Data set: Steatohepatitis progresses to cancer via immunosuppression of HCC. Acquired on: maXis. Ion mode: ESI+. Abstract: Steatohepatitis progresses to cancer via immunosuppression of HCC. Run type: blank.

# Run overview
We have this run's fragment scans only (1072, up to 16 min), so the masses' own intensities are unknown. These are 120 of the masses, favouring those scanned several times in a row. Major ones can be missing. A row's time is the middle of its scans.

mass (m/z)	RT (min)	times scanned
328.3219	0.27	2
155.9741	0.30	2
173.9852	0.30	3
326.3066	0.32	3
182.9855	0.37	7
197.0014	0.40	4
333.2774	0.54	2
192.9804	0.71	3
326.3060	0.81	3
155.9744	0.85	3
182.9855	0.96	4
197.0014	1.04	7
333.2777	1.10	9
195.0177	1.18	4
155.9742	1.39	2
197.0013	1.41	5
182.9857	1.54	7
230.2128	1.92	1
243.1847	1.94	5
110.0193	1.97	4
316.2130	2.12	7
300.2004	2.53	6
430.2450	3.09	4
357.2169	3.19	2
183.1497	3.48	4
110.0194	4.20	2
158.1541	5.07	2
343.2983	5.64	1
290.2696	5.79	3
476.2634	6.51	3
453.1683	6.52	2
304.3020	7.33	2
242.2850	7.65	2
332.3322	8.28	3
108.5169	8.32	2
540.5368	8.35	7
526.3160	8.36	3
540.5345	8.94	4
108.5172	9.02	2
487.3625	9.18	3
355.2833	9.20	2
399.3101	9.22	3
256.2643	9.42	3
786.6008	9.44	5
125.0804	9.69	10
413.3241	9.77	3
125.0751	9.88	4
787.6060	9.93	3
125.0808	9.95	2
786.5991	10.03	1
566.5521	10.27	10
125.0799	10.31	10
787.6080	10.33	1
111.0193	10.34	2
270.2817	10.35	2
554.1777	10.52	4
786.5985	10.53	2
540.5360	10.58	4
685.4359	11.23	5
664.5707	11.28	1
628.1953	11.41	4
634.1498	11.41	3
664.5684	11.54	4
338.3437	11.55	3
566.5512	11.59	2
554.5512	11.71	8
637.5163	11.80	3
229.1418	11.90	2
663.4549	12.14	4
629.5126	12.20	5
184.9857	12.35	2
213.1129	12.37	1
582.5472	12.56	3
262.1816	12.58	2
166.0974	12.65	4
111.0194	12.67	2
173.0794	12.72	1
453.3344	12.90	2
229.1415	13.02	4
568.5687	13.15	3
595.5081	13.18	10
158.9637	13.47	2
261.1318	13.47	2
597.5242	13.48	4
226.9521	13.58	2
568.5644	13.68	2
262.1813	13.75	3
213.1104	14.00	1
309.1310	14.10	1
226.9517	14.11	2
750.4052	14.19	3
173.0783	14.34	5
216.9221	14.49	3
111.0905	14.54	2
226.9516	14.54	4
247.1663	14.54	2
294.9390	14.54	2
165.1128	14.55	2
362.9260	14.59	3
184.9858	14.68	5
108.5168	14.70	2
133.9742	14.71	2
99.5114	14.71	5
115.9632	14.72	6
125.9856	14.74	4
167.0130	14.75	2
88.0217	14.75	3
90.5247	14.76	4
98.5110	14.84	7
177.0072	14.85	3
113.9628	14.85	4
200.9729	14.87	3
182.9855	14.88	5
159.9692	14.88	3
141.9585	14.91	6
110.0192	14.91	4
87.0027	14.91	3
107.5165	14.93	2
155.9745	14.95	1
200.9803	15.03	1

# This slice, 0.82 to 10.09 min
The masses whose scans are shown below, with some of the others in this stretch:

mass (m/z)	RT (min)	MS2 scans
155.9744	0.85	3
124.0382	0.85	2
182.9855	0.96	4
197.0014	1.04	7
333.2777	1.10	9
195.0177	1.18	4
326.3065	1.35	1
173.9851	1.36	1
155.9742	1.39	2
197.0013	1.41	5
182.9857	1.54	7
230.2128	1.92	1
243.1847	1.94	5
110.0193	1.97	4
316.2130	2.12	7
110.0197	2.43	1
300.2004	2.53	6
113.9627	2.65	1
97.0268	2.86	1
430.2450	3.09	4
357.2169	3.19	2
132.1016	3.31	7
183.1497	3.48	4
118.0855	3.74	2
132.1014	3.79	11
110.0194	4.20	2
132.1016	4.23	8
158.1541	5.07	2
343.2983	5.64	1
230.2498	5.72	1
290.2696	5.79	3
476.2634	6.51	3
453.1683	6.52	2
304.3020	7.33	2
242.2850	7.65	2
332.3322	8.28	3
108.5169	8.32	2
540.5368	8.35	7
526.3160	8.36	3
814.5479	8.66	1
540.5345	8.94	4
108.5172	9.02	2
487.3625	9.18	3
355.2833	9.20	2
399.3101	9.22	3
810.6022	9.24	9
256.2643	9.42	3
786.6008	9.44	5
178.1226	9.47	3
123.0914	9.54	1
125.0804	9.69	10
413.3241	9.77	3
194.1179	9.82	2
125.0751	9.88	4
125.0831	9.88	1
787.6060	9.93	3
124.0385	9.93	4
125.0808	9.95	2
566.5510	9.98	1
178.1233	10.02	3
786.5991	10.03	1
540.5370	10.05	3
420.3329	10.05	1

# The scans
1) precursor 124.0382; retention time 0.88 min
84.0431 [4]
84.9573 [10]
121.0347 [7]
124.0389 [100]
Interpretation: Composition C6H6NO2+; not identified further. A better scan would help confirm this.

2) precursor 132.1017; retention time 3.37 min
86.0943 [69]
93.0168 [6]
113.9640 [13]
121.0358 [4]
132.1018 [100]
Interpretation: Composition C6H14NO2+; not identified further. A better scan would help confirm this.

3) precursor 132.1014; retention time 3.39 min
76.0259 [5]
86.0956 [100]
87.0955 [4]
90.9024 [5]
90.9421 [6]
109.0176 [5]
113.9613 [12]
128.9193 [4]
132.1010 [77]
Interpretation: Likely formula C6H13NO2 ([M+H]+, ion C6H14NO2+). A better scan would help confirm this.
Peak assignments: m/z 132.1010 C6H14NO2+ (precursor); m/z 86.0956 C5H12N+
Chance of each structure for C6H13NO2 [M+H]+: Isoleucine, CCC(C)C(N)C(=O)O, p=0.25; Leucine, CC(C)CC(N)C(=O)O, p=0.04; other, p=0.71

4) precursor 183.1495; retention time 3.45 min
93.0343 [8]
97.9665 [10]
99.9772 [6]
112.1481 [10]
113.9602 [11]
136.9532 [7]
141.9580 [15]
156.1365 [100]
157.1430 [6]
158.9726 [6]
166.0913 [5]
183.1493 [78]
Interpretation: Likely formula C10H18N2O ([M+H]+, ion C10H19N2O+).
Peak assignments: m/z 183.1493 C10H19N2O+ (precursor); m/z 156.1365 C9H18NO+; m/z 93.0343 C6H5O+

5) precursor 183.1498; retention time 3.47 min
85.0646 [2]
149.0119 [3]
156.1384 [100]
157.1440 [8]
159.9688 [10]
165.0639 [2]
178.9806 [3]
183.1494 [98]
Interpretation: Likely formula C10H18N2O ([M+H]+, ion C10H19N2O+). A better scan would help confirm this.
Peak assignments: m/z 183.1494 C10H19N2O+ (precursor); m/z 156.1384 C9H18NO+

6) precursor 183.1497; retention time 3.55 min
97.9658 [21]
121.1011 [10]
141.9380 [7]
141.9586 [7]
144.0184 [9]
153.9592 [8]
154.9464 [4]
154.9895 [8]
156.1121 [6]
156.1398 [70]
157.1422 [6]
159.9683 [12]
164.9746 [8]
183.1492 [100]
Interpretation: Composition C10H19N2O+; not identified further. A better scan would help confirm this.
Peak assignments: m/z 183.1492 C10H19N2O+ (precursor); m/z 156.1398 C9H18NO+; m/z 121.1011 C9H13+

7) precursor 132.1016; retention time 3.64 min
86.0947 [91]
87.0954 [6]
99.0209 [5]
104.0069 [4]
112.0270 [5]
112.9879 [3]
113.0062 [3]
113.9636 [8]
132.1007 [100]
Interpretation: Tentatively Leucine, CC(C)CC(N)C(=O)O or a related isomer (C6H13NO2, [M+H]+). Class: Carboxylic acids and derivatives.
Peak assignments: m/z 132.1007 C6H14NO2+ (precursor); m/z 86.0947 C5H12N+

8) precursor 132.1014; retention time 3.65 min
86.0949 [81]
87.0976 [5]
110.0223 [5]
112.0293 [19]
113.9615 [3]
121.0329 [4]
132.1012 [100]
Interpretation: Tentatively Leucine, CC(C)CC(N)C(=O)O or a related isomer (C6H13NO2, [M+H]+).
Peak assignments: m/z 132.1012 C6H14NO2+ (precursor); m/z 86.0949 C5H12N+

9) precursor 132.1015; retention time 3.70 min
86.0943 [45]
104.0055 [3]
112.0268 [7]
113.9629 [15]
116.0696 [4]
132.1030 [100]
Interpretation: Composition C6H14NO2+; not identified further.

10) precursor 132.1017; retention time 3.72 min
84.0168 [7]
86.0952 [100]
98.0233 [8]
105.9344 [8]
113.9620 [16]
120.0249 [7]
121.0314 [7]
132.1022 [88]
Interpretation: Likely formula C6H13NO2 ([M+H]+, ion C6H14NO2+). A better scan would help confirm this.
Peak assignments: m/z 132.1022 C6H14NO2+ (precursor); m/z 86.0952 C5H12N+
Chance of each structure for C6H13NO2 [M+H]+: Isoleucine, CCC(C)C(N)C(=O)O, p=0.23; Leucine, CC(C)CC(N)C(=O)O, p=0.04; other, p=0.73

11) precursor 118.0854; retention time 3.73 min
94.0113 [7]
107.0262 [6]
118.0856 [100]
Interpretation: Composition C5H12NO2+; not identified further.

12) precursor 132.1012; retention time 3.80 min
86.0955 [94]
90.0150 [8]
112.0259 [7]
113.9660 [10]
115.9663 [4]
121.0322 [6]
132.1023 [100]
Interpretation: Likely formula C6H13NO2 ([M+H]+, ion C6H14NO2+). A better scan would help confirm this.
Peak assignments: m/z 132.1023 C6H14NO2+ (precursor); m/z 86.0955 C5H12N+
Chance of each structure for C6H13NO2 [M+H]+: Leucine, CC(C)CC(N)C(=O)O, p=0.09; Isoleucine, CCC(C)C(N)C(=O)O, p=0.03; other, p=0.88

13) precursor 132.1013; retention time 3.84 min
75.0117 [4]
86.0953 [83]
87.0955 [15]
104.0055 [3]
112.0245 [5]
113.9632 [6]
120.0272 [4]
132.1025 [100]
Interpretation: Tentatively Leucine, CC(C)CC(N)C(=O)O or a related isomer (C6H13NO2, [M+H]+).
Peak assignments: m/z 132.1025 C6H14NO2+ (precursor); m/z 86.0953 C5H12N+

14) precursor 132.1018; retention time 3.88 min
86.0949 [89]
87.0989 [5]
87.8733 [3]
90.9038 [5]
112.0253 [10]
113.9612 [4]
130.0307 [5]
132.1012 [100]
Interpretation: Tentatively Leucine, CC(C)CC(N)C(=O)O or a related isomer (C6H13NO2, [M+H]+). Class: Carboxylic acids and derivatives.
Peak assignments: m/z 132.1012 C6H14NO2+ (precursor); m/z 86.0949 C5H12N+

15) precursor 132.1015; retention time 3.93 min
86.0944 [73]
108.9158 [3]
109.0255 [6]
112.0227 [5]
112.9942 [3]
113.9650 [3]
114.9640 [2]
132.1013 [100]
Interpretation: Best ion formula, uncertain: C6H14NO2+.

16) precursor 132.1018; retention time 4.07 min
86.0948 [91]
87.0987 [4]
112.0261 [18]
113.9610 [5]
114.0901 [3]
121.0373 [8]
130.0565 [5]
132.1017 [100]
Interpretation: Tentatively Leucine, CC(C)CC(N)C(=O)O or a related isomer (C6H13NO2, [M+H]+). Class: Carboxylic acids and derivatives.
Peak assignments: m/z 132.1017 C6H14NO2+ (precursor); m/z 86.0948 C5H12N+

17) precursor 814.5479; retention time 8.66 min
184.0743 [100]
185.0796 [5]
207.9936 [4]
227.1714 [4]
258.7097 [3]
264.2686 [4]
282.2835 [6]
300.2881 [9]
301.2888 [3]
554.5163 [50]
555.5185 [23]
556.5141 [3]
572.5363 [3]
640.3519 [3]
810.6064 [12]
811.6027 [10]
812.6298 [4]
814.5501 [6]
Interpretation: Likely the lipid PI-Cer 34:0;O4 (C40H80NO13P, [M+H]+).
Peak assignments: m/z 814.5501 C40H81NO13P+ (precursor); m/z 554.5163 C34H68NO4+; m/z 300.2881 C18H38NO2+

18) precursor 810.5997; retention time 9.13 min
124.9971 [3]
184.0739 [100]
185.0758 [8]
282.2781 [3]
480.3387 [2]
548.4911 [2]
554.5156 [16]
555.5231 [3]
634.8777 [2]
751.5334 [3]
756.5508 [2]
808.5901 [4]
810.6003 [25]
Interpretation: Likely formula C46H84NO8P ([M+H]+, ion C46H85NO8P+).
Peak assignments: m/z 810.6003 C46H85NO8P+ (precursor); m/z 554.5156 C34H68NO4+

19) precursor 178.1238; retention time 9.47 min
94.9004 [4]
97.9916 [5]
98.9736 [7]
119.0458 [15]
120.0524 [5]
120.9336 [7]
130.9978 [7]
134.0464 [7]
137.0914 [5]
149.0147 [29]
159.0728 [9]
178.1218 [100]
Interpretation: Best ion formula, uncertain: C11H16NO+. A better scan would help confirm this.

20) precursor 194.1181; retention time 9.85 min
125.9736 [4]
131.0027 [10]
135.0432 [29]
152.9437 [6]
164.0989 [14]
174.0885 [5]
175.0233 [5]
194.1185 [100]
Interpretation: Composition C11H16NO2+; not identified further. A better scan would help confirm this.

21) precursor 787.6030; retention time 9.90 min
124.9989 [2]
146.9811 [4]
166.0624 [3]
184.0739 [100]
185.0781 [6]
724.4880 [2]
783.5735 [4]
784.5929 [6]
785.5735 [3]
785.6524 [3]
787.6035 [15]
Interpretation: Composition C44H85NO8P+; not identified further. What was isolated is the M+1 isotope of that ion.

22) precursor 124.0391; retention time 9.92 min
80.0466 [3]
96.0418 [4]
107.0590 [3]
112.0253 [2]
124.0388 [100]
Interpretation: Composition C6H6NO2+; not identified further.

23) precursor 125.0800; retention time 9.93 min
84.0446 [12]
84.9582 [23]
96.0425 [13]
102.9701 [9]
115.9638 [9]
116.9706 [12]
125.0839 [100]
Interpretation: Likely inorganic or metal-containing ion. A better scan would help confirm this.

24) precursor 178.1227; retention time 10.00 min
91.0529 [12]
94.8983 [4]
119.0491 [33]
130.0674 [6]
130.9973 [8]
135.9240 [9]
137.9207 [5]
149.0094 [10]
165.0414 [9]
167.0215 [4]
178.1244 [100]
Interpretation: Composition C11H16NO+; not identified further. A better scan would help confirm this.

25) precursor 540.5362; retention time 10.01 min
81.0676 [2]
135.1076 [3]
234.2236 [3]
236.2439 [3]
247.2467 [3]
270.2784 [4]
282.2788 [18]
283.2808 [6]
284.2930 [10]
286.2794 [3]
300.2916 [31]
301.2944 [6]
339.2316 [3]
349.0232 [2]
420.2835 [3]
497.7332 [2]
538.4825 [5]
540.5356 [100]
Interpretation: Best ion formula, uncertain: C34H70NO3+. A better scan would help confirm this.
Peak assignments: m/z 540.5356 C34H70NO3+ (precursor); m/z 300.2916 C18H38NO2+; m/z 284.2930 C18H38NO+; m/z 282.2788 C18H36NO+; m/z 270.2784 C17H36NO+; m/z 234.2236 C16H28N+

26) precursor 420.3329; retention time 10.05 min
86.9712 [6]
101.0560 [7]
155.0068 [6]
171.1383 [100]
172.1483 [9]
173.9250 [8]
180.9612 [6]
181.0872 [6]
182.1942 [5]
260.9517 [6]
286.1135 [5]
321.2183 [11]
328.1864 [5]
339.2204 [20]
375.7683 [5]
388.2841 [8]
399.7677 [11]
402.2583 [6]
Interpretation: Tentatively Triethylene glycol bis(2-ethylhexanoate), CCCCC(CC)C(=O)OCCOCCOCCOC(=O)C(CC)CCCC or a related isomer (C22H42O6, [M+NH4]+).
Peak assignments: m/z 181.0872 C10H13O3+; m/z 171.1383 C10H19O2+
Chance of each structure for C22H42O6 [M+NH4]+: Triethylene glycol bis(2-ethylhexanoate), CCCCC(CC)C(=O)OCCOCCOCCOC(=O)C(CC)CCCC, p=0.43; 2-[2-(2-octanoyloxyethoxy)ethoxy]ethyl octanoate, CCCCCCCC(=O)OCCOCCOCCOC(=O)CCCCCCC, p=0.04; other, p=0.53

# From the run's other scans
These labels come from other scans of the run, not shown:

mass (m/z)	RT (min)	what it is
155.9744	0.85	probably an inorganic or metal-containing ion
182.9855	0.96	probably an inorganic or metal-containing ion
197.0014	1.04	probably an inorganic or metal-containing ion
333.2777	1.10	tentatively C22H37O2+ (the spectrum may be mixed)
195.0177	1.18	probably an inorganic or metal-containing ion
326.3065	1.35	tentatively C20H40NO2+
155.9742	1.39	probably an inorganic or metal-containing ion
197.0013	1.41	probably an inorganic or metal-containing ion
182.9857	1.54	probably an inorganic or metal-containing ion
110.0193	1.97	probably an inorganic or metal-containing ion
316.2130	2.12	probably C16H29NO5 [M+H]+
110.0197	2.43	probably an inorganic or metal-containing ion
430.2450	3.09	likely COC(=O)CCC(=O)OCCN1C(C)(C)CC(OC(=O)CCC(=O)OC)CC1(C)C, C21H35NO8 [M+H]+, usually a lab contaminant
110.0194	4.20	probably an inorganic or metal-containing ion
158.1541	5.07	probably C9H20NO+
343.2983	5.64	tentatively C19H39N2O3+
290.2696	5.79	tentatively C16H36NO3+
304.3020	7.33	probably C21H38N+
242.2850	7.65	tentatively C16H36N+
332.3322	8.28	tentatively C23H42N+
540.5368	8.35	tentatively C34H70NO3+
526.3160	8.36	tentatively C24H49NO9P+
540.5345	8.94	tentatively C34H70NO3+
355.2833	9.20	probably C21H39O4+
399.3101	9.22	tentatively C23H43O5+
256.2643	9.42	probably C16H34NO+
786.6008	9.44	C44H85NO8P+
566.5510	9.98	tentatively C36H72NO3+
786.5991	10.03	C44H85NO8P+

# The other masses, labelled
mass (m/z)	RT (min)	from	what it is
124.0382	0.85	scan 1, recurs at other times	probably C6H6NO2+ (perhaps background, or a peak's tail)
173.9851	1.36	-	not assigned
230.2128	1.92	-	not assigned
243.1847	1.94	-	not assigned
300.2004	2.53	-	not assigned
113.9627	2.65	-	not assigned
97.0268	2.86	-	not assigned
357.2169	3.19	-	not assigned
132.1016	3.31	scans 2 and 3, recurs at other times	probably C6H13NO2 [M+H]+ (perhaps background, or a peak's tail)
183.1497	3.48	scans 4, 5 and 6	probably C10H18N2O [M+H]+
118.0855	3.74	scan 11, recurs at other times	probably C5H12NO2+ (perhaps background, or a peak's tail)
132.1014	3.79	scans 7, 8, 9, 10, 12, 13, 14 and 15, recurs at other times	tentatively Leucine or an isomer, C6H13NO2 [M+H]+ (perhaps background, or a peak's tail)
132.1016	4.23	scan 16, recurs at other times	tentatively Leucine or an isomer, C6H13NO2 [M+H]+ (perhaps background, or a peak's tail)
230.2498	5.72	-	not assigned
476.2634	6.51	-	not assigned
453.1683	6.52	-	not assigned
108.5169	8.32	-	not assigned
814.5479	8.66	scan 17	likely PI-Cer 34:0;O4, C40H80NO13P [M+H]+
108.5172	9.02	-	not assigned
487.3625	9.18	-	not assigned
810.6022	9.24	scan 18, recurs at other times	probably C46H84NO8P [M+H]+ (perhaps background, or a peak's tail)
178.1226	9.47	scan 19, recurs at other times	tentatively C11H16NO+ (perhaps background, or a peak's tail)
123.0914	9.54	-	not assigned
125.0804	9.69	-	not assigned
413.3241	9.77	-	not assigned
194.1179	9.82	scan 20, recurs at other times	probably C11H16NO2+ (perhaps background, or a peak's tail)
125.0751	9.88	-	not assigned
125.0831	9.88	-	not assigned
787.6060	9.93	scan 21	perhaps an isotope peak of C44H85NO8P+
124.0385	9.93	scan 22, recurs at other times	probably C6H6NO2+ (perhaps background, or a peak's tail)
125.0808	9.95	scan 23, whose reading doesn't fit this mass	not assigned
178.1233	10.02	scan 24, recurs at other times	probably C11H16NO+ (perhaps background, or a peak's tail)
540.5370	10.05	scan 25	tentatively C34H70NO3+
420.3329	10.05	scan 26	tentatively Triethylene glycol bis(2-ethylhexanoate) or an isomer, C22H42O6 [M+NH4]+, usually a lab contaminant